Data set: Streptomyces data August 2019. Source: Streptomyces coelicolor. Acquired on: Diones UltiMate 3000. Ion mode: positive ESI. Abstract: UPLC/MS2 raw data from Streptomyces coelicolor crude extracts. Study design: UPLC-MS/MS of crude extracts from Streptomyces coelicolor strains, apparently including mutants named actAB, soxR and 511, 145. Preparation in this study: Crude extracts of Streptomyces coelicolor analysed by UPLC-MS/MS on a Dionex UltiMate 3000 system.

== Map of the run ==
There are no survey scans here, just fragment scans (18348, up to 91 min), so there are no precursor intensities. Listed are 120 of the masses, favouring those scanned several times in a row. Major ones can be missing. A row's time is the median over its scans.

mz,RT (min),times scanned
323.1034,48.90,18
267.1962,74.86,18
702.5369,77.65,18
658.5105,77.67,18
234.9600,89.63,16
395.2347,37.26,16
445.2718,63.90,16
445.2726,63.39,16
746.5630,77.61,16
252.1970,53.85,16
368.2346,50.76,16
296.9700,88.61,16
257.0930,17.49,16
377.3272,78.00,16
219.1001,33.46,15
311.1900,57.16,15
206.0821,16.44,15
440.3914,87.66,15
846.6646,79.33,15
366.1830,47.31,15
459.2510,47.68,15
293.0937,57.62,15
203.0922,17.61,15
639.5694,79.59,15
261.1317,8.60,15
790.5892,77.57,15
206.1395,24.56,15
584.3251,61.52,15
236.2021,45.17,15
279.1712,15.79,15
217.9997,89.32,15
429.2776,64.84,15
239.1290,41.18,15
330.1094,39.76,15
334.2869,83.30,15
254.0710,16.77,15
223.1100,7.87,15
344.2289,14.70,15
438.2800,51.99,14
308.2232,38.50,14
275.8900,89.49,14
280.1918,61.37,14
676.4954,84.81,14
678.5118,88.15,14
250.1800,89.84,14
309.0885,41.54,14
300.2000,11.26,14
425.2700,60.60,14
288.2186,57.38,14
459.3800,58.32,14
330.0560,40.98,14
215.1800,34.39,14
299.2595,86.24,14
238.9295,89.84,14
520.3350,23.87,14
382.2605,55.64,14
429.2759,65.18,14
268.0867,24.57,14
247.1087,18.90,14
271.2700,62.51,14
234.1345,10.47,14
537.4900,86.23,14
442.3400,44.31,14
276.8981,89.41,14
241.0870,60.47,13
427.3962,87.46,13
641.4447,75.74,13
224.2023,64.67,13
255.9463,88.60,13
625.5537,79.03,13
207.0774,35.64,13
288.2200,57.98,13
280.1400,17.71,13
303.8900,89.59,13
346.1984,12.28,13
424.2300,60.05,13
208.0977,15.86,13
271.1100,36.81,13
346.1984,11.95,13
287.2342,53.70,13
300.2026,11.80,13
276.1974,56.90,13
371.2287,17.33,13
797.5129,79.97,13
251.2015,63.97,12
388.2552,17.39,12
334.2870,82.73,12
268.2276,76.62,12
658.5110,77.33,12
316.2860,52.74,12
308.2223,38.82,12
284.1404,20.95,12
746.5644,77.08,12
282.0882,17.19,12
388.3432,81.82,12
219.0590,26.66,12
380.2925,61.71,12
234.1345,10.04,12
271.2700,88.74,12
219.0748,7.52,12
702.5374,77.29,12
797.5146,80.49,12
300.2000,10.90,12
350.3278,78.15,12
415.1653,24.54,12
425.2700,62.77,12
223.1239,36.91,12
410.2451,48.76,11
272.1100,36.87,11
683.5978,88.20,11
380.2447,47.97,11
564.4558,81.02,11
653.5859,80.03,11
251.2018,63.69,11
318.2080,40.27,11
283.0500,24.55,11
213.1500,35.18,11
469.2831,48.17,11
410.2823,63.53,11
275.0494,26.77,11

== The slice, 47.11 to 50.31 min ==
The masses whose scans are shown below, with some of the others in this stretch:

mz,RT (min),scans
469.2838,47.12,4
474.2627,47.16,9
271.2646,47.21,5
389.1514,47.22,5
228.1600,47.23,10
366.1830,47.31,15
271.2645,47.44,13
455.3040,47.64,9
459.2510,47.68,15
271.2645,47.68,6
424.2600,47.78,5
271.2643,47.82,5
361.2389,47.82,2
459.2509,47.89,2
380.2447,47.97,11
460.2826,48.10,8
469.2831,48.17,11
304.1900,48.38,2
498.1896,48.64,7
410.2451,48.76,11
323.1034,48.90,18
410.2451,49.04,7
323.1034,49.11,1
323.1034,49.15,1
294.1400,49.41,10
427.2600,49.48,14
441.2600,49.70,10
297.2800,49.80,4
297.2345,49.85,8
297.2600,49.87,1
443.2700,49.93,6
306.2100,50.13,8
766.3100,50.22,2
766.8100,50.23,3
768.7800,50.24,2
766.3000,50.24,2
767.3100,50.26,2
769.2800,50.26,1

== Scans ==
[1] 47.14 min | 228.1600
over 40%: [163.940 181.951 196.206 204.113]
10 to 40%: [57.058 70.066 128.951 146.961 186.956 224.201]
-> Small ions: 70.066 C4H8N+.

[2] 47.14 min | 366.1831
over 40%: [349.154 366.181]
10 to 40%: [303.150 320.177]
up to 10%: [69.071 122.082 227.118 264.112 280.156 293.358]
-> Mass differences fit CH2O2 to 320.177. Small ions: 69.071 C5H9+.

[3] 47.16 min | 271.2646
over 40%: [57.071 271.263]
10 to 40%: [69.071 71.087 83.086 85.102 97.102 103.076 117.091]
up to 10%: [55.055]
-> C17H35O2+; most likely C17H34O2 as [M+H]+. No structure assigned.
Candidates for C17H34O2 [M+H]+, with the chance of each: Methyl hexadecanoate, CCCCCCCCCCCCCCCC(=O)OC, p=0.38; something else, p=0.62
Peak formulas, by exact mass: 271.263: precursor; 117.091: C6H13O2+ (C11H22 lost); 103.076: C5H11O2+ (C12H24 lost); 97.102: C7H13+ (C10H22O2 lost); 85.102: C6H13+ (C11H22O2 lost); 83.086: C6H11+ (C11H24O2 lost); 71.087: C5H11+; 69.071: C5H9+; 57.071: C4H9+; 55.055: C4H7+

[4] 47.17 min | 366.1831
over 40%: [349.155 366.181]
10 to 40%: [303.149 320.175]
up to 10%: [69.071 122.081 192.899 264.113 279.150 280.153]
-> Ion C17H30NNaO4P+; neutral C17H30NO4P, RDBE 4; structure open.
Peak formulas, by exact mass: 366.181: precursor; 349.155: C17H27NaO4P+ (NH3 lost); 69.071: C5H9+

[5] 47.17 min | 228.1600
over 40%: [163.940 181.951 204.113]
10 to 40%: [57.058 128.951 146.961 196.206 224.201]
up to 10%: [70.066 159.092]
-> Ion formula probably C12H22NO3+. This spectrum alone may not be enough to confirm it. Some main peaks are unassigned, so the spectrum may be mixed.

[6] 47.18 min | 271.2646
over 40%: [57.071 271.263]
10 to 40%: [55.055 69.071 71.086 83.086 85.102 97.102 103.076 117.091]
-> C17H35O2+; most likely C17H34O2 as [M+H]+. No structure assigned.
Candidates for C17H34O2 [M+H]+, with the chance of each: Methyl hexadecanoate, CCCCCCCCCCCCCCCC(=O)OC, p=0.38; something else, p=0.62
Peak formulas, by exact mass: 271.263: precursor; 117.091: C6H13O2+ (C11H22 lost); 103.076: C5H11O2+ (C12H24 lost); 97.102: C7H13+ (C10H22O2 lost); 85.102: C6H13+ (C11H22O2 lost); 83.086: C6H11+ (C11H24O2 lost); 71.086: C5H11+; 69.071: C5H9+; 57.071: C4H9+; 55.055: C4H7+

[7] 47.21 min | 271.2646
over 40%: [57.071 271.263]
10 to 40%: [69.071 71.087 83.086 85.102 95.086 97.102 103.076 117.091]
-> Small ions: 103.076 C5H11O2+, 97.102 C7H13+, 85.102 C6H13+, 83.086 C6H11+, 71.087 C5H11+, 69.071 C5H9+.

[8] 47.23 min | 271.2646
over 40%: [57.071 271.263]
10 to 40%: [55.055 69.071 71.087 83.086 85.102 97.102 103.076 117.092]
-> C17H35O2+; most likely C17H34O2 as [M+H]+. No structure assigned.
Candidates for C17H34O2 [M+H]+, with the chance of each: Methyl hexadecanoate, CCCCCCCCCCCCCCCC(=O)OC, p=0.38; something else, p=0.62
Peak formulas, by exact mass: 271.263: precursor; 117.092: C6H13O2+ (C11H22 lost); 103.076: C5H11O2+ (C12H24 lost); 97.102: C7H13+ (C10H22O2 lost); 85.102: C6H13+ (C11H22O2 lost); 83.086: C6H11+ (C11H24O2 lost); 71.087: C5H11+; 69.071: C5H9+; 57.071: C4H9+; 55.055: C4H7+

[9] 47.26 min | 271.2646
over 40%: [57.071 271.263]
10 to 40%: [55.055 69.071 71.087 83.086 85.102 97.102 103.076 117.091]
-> C17H35O2+; most likely C17H34O2 as [M+H]+. No structure assigned.
Candidates for C17H34O2 [M+H]+, with the chance of each: Methyl hexadecanoate, CCCCCCCCCCCCCCCC(=O)OC, p=0.38; something else, p=0.62
Peak formulas, by exact mass: 271.263: precursor; 117.091: C6H13O2+ (C11H22 lost); 103.076: C5H11O2+ (C12H24 lost); 97.102: C7H13+ (C10H22O2 lost); 85.102: C6H13+ (C11H22O2 lost); 83.086: C6H11+ (C11H24O2 lost); 71.087: C5H11+; 69.071: C5H9+; 57.071: C4H9+; 55.055: C4H7+

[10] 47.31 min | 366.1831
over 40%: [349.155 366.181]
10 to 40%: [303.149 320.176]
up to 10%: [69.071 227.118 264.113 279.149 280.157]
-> Level 4: C17H30NO4P | [M+Na]+.
Peak formulas, by exact mass: 366.181: precursor; 349.155: C17H27NaO4P+ (NH3 lost); 69.071: C5H9+

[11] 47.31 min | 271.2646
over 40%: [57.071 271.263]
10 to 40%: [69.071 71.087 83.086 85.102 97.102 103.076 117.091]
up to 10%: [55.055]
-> C17H35O2+; most likely C17H34O2 as [M+H]+. No structure assigned.
Candidates for C17H34O2 [M+H]+, with the chance of each: Methyl hexadecanoate, CCCCCCCCCCCCCCCC(=O)OC, p=0.38; something else, p=0.62
Peak formulas, by exact mass: 271.263: precursor; 117.091: C6H13O2+ (C11H22 lost); 103.076: C5H11O2+ (C12H24 lost); 97.102: C7H13+ (C10H22O2 lost); 85.102: C6H13+ (C11H22O2 lost); 83.086: C6H11+ (C11H24O2 lost); 71.087: C5H11+; 69.071: C5H9+; 57.071: C4H9+; 55.055: C4H7+

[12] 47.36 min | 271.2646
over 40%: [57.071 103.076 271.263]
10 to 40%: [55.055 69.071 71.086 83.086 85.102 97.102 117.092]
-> C17H35O2+; most likely C17H34O2 as [M+H]+. No structure assigned.
Candidates for C17H34O2 [M+H]+, with the chance of each: Methyl hexadecanoate, CCCCCCCCCCCCCCCC(=O)OC, p=0.38; something else, p=0.62
Peak formulas, by exact mass: 271.263: precursor; 117.092: C6H13O2+ (C11H22 lost); 103.076: C5H11O2+ (C12H24 lost); 97.102: C7H13+ (C10H22O2 lost); 85.102: C6H13+ (C11H22O2 lost); 83.086: C6H11+ (C11H24O2 lost); 71.086: C5H11+; 69.071: C5H9+; 57.071: C4H9+; 55.055: C4H7+

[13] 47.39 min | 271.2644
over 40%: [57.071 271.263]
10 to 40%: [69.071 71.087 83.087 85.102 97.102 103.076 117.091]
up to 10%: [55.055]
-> C17H35O2+; most likely C17H34O2 as [M+H]+. No structure assigned. Likely class: Fatty Acyls.
Candidates for C17H34O2 [M+H]+, with the chance of each: Methyl hexadecanoate, CCCCCCCCCCCCCCCC(=O)OC, p=0.38; something else, p=0.62
Peak formulas, by exact mass: 271.263: precursor; 117.091: C6H13O2+ (C11H22 lost); 103.076: C5H11O2+ (C12H24 lost); 97.102: C7H13+ (C10H22O2 lost); 85.102: C6H13+ (C11H22O2 lost); 83.087: C6H11+ (C11H24O2 lost); 71.087: C5H11+; 69.071: C5H9+; 57.071: C4H9+; 55.055: C4H7+

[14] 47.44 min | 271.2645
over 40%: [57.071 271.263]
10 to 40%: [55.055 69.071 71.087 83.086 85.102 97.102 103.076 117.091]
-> C17H35O2+; most likely C17H34O2 as [M+H]+. No structure assigned.
Candidates for C17H34O2 [M+H]+, with the chance of each: Methyl hexadecanoate, CCCCCCCCCCCCCCCC(=O)OC, p=0.38; something else, p=0.62
Peak formulas, by exact mass: 271.263: precursor; 117.091: C6H13O2+ (C11H22 lost); 103.076: C5H11O2+ (C12H24 lost); 97.102: C7H13+ (C10H22O2 lost); 85.102: C6H13+ (C11H22O2 lost); 83.086: C6H11+ (C11H24O2 lost); 71.087: C5H11+; 69.071: C5H9+; 57.071: C4H9+; 55.055: C4H7+

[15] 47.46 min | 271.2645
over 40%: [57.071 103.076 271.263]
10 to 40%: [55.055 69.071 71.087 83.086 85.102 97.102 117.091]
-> C17H35O2+; most likely C17H34O2 as [M+H]+. No structure assigned. Likely class: Fatty Acyls.
Candidates for C17H34O2 [M+H]+, with the chance of each: Methyl hexadecanoate, CCCCCCCCCCCCCCCC(=O)OC, p=0.38; something else, p=0.62
Peak formulas, by exact mass: 271.263: precursor; 117.091: C6H13O2+ (C11H22 lost); 103.076: C5H11O2+ (C12H24 lost); 97.102: C7H13+ (C10H22O2 lost); 85.102: C6H13+ (C11H22O2 lost); 83.086: C6H11+ (C11H24O2 lost); 71.087: C5H11+; 69.071: C5H9+; 57.071: C4H9+; 55.055: C4H7+

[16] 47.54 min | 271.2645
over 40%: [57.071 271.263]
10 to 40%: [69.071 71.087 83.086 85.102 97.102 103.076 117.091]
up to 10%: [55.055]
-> C17H35O2+; most likely C17H34O2 as [M+H]+. No structure assigned. Likely class: Fatty Acyls.
Candidates for C17H34O2 [M+H]+, with the chance of each: Methyl hexadecanoate, CCCCCCCCCCCCCCCC(=O)OC, p=0.38; something else, p=0.62
Peak formulas, by exact mass: 271.263: precursor; 117.091: C6H13O2+ (C11H22 lost); 103.076: C5H11O2+ (C12H24 lost); 97.102: C7H13+ (C10H22O2 lost); 85.102: C6H13+ (C11H22O2 lost); 83.086: C6H11+ (C11H24O2 lost); 71.087: C5H11+; 69.071: C5H9+; 57.071: C4H9+; 55.055: C4H7+

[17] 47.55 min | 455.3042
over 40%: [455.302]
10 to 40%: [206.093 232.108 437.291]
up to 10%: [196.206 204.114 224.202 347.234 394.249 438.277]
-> Composition C26H39N4O3+; not identified further.
Peak formulas, by exact mass: 455.302: precursor; 438.277: C26H36N3O3+ (NH3 lost); 347.234: C20H31N2O3+ (C6H8N2 lost); 224.202: C14H26NO+; 206.093: C10H12N3O2+; 204.114: C11H14N3O+; 196.206: C13H26N+

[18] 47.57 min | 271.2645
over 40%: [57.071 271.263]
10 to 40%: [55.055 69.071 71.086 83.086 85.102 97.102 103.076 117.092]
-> C17H35O2+; most likely C17H34O2 as [M+H]+. No structure assigned. Likely class: Fatty Acyls.
Candidates for C17H34O2 [M+H]+, with the chance of each: Methyl hexadecanoate, CCCCCCCCCCCCCCCC(=O)OC, p=0.38; something else, p=0.62
Peak formulas, by exact mass: 271.263: precursor; 117.092: C6H13O2+ (C11H22 lost); 103.076: C5H11O2+ (C12H24 lost); 97.102: C7H13+ (C10H22O2 lost); 85.102: C6H13+ (C11H22O2 lost); 83.086: C6H11+ (C11H24O2 lost); 71.086: C5H11+; 69.071: C5H9+; 57.071: C4H9+; 55.055: C4H7+

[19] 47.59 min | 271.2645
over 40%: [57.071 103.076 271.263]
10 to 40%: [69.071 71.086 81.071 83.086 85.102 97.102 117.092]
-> C17H35O2+; most likely C17H34O2 as [M+H]+. No structure assigned.
Candidates for C17H34O2 [M+H]+, with the chance of each: Methyl hexadecanoate, CCCCCCCCCCCCCCCC(=O)OC, p=0.38; something else, p=0.62
Peak formulas, by exact mass: 271.263: precursor; 117.092: C6H13O2+ (C11H22 lost); 103.076: C5H11O2+ (C12H24 lost); 97.102: C7H13+ (C10H22O2 lost); 85.102: C6H13+ (C11H22O2 lost); 83.086: C6H11+ (C11H24O2 lost); 81.071: C6H9+; 71.086: C5H11+; 69.071: C5H9+; 57.071: C4H9+

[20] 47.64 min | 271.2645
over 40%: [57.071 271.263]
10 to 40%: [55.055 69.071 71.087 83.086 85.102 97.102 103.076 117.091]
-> C17H35O2+; most likely C17H34O2 as [M+H]+. No structure assigned.
Candidates for C17H34O2 [M+H]+, with the chance of each: Methyl hexadecanoate, CCCCCCCCCCCCCCCC(=O)OC, p=0.38; something else, p=0.62
Peak formulas, by exact mass: 271.263: precursor; 117.091: C6H13O2+ (C11H22 lost); 103.076: C5H11O2+ (C12H24 lost); 97.102: C7H13+ (C10H22O2 lost); 85.102: C6H13+ (C11H22O2 lost); 83.086: C6H11+ (C11H24O2 lost); 71.087: C5H11+; 69.071: C5H9+; 57.071: C4H9+; 55.055: C4H7+

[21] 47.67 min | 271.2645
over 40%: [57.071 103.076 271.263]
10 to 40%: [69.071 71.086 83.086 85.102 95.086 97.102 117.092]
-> C17H35O2+; most likely C17H34O2 as [M+H]+. No structure assigned.
Candidates for C17H34O2 [M+H]+, with the chance of each: Methyl hexadecanoate, CCCCCCCCCCCCCCCC(=O)OC, p=0.38; something else, p=0.62
Peak formulas, by exact mass: 271.263: precursor; 117.092: C6H13O2+ (C11H22 lost); 103.076: C5H11O2+ (C12H24 lost); 97.102: C7H13+ (C10H22O2 lost); 95.086: C7H11+; 85.102: C6H13+ (C11H22O2 lost); 83.086: C6H11+ (C11H24O2 lost); 71.086: C5H11+; 69.071: C5H9+; 57.071: C4H9+

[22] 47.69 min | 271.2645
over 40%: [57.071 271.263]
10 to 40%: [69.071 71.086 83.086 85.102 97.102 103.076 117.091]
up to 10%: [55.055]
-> C17H35O2+; most likely C17H34O2 as [M+H]+. No structure assigned.
Candidates for C17H34O2 [M+H]+, with the chance of each: Methyl hexadecanoate, CCCCCCCCCCCCCCCC(=O)OC, p=0.38; something else, p=0.62
Peak formulas, by exact mass: 271.263: precursor; 117.091: C6H13O2+ (C11H22 lost); 103.076: C5H11O2+ (C12H24 lost); 97.102: C7H13+ (C10H22O2 lost); 85.102: C6H13+ (C11H22O2 lost); 83.086: C6H11+ (C11H24O2 lost); 71.086: C5H11+; 69.071: C5H9+; 57.071: C4H9+; 55.055: C4H7+

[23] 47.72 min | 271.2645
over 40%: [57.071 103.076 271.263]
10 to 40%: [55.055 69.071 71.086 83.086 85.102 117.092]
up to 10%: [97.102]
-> C17H35O2+; most likely C17H34O2 as [M+H]+. No structure assigned. Likely class: Fatty Acyls.
Candidates for C17H34O2 [M+H]+, with the chance of each: Methyl hexadecanoate, CCCCCCCCCCCCCCCC(=O)OC, p=0.38; something else, p=0.62
Peak formulas, by exact mass: 271.263: precursor; 117.092: C6H13O2+ (C11H22 lost); 103.076: C5H11O2+ (C12H24 lost); 97.102: C7H13+ (C10H22O2 lost); 85.102: C6H13+ (C11H22O2 lost); 83.086: C6H11+ (C11H24O2 lost); 71.086: C5H11+; 69.071: C5H9+; 57.071: C4H9+; 55.055: C4H7+

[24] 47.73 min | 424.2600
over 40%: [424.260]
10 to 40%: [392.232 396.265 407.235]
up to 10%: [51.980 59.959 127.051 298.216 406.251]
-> Formula C20H39N3O4 ([M+K]+), rings plus double bonds: 3. No structure assigned.
Peak formulas, by exact mass: 424.260: precursor; 407.235: C20H36KN2O4+ (NH3 lost); 396.265: C19H39KN3O3+ (CO lost); 392.232: C19H35KN3O3+ (CH4O lost); 298.216: C15H33KNO2+ (C5H6N2O2 lost); 127.051: C5H7N2O2+

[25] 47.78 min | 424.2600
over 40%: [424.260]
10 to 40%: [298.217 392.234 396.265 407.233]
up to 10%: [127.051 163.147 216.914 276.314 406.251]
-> Level 4: C21H40NNaO4P+.
Peak formulas, by exact mass: 424.260: precursor; 407.233: C21H37NaO4P+ (NH3 lost); 406.251: C21H38NNaO3P+ (H2O lost); 396.265: C20H40NNaO3P+ (CO lost); 392.234: C20H36NNaO3P+ (CH4O lost)

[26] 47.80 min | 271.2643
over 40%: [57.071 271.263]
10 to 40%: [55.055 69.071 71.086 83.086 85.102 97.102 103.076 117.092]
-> C17H35O2+; most likely C17H34O2 as [M+H]+. No structure assigned.
Candidates for C17H34O2 [M+H]+, with the chance of each: Methyl hexadecanoate, CCCCCCCCCCCCCCCC(=O)OC, p=0.38; something else, p=0.62
Peak formulas, by exact mass: 271.263: precursor; 117.092: C6H13O2+ (C11H22 lost); 103.076: C5H11O2+ (C12H24 lost); 97.102: C7H13+ (C10H22O2 lost); 85.102: C6H13+ (C11H22O2 lost); 83.086: C6H11+ (C11H24O2 lost); 71.086: C5H11+; 69.071: C5H9+; 57.071: C4H9+; 55.055: C4H7+

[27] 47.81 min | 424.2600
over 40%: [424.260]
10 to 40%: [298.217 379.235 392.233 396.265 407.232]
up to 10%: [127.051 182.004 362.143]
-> Precursor ion composition C20H39KN3O4+; no structure assigned.
Peak formulas, by exact mass: 424.260: precursor; 407.232: C20H36KN2O4+ (NH3 lost); 396.265: C19H39KN3O3+ (CO lost); 392.233: C19H35KN3O3+ (CH4O lost); 298.217: C15H33KNO2+ (C5H6N2O2 lost); 127.051: C5H7N2O2+

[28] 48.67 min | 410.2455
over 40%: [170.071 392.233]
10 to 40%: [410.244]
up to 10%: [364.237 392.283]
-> C24H32N3O3+; most likely C24H31N3O3 as [M+H]+. No structure assigned. This scan alone may not settle the call.
Peak formulas, by exact mass: 410.244: precursor; 170.071: C10H8N3+

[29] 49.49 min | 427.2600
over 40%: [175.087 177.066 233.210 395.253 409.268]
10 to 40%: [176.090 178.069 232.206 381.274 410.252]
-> Ion formula probably C25H35N2O4+. This scan alone may not settle the call.

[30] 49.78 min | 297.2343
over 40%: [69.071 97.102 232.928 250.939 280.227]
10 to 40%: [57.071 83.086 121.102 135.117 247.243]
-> Small ions: 135.117 C10H15+, 121.102 C9H13+, 97.102 C7H13+, 83.086 C6H11+, 69.071 C5H9+.

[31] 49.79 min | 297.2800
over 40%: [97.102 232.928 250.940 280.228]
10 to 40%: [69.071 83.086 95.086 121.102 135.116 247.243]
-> Composition C19H37O2+; not identified further.
Peak formulas, by exact mass: 247.243: C18H31+; 121.102: C9H13+; 97.102: C7H13+; 95.086: C7H11+; 83.086: C6H11+; 69.071: C5H9+

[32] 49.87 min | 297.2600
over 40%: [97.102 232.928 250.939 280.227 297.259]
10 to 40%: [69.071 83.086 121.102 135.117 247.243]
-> Small ions: 121.102 C9H13+, 97.102 C7H13+, 83.086 C6H11+, 69.071 C5H9+.

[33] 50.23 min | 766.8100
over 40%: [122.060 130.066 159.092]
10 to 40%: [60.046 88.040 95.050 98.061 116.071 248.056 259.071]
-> Small ions: 130.066 C9H8N+, 122.060 C7H8NO+, 116.071 C5H10NO2+, 98.061 C5H8NO+, 95.050 C6H7O+, 88.040 C3H6NO2+. Commonly read as 130.066 (indole methylene), though other structures fit.

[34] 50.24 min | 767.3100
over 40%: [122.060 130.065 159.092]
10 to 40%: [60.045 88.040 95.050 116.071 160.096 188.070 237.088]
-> Small ions: 130.065 C9H8N+, 122.060 C7H8NO+, 116.071 C5H10NO2+, 95.050 C6H7O+, 88.040 C3H6NO2+. Commonly read as 130.065 (indole methylene), though other structures fit.

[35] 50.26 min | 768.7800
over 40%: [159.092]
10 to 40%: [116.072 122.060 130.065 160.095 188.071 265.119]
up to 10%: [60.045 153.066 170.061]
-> Small ions: 153.066 C7H9N2O2+, 130.065 C9H8N+, 116.072 C5H10NO2+, 60.045 C2H6NO+. Commonly read as 130.065 (indole methylene), though other structures fit.

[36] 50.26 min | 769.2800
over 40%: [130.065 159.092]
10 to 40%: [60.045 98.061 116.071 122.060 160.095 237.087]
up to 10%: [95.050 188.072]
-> Small ions: 130.065 C9H8N+, 116.071 C5H10NO2+, 98.061 C5H8NO+, 95.050 C6H7O+, 60.045 C2H6NO+. Commonly read as 130.065 (indole methylene), though other structures fit.

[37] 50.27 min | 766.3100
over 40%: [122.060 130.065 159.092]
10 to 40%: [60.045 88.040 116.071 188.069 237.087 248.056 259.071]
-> Small ions: 130.065 C9H8N+, 122.060 C7H8NO+, 116.071 C5H10NO2+, 88.040 C3H6NO2+, 60.045 C2H6NO+. Commonly read as 130.065 (indole methylene), though other structures fit.

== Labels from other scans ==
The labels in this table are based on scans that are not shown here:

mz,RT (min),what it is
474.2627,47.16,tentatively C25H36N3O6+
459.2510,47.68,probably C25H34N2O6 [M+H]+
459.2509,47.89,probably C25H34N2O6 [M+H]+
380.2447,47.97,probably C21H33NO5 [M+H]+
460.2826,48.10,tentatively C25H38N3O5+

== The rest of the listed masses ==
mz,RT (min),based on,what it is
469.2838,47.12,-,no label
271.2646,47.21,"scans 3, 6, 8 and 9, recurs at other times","probably C17H34O2 [M+H]+ (perhaps background, or a peak's tail)"
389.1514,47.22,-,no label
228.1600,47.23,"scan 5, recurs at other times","tentatively C12H22NO3+ (the spectrum may be mixed) (perhaps background, or a peak's tail)"
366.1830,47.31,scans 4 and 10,probably C17H30NO4P [M+Na]+
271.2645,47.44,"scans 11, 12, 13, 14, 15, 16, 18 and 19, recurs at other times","probably C17H34O2 [M+H]+ (perhaps background, or a peak's tail)"
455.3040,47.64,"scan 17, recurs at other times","C26H39N4O3+ (perhaps background, or a peak's tail)"
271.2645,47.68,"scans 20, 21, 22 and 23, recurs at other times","probably C17H34O2 [M+H]+ (perhaps background, or a peak's tail)"
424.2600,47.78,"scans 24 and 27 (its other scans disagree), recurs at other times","probably C20H39N3O4 [M+K]+ (perhaps background, or a peak's tail)"
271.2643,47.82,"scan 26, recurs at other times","probably C17H34O2 [M+H]+ (perhaps background, or a peak's tail)"
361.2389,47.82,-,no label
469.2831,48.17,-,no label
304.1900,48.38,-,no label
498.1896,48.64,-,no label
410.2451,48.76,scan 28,probably C24H31N3O3 [M+H]+
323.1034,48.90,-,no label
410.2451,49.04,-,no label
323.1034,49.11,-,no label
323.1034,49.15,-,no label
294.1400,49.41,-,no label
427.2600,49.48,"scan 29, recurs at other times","tentatively C25H35N2O4+ (perhaps background, or a peak's tail)"
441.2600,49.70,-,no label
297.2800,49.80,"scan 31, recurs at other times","C19H37O2+ (perhaps background, or a peak's tail)"
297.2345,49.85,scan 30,no label
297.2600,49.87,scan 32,no label
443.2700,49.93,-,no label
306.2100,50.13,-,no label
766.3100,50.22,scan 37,no label
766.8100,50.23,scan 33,no label
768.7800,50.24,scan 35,no label
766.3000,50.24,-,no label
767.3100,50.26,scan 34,no label
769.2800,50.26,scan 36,no label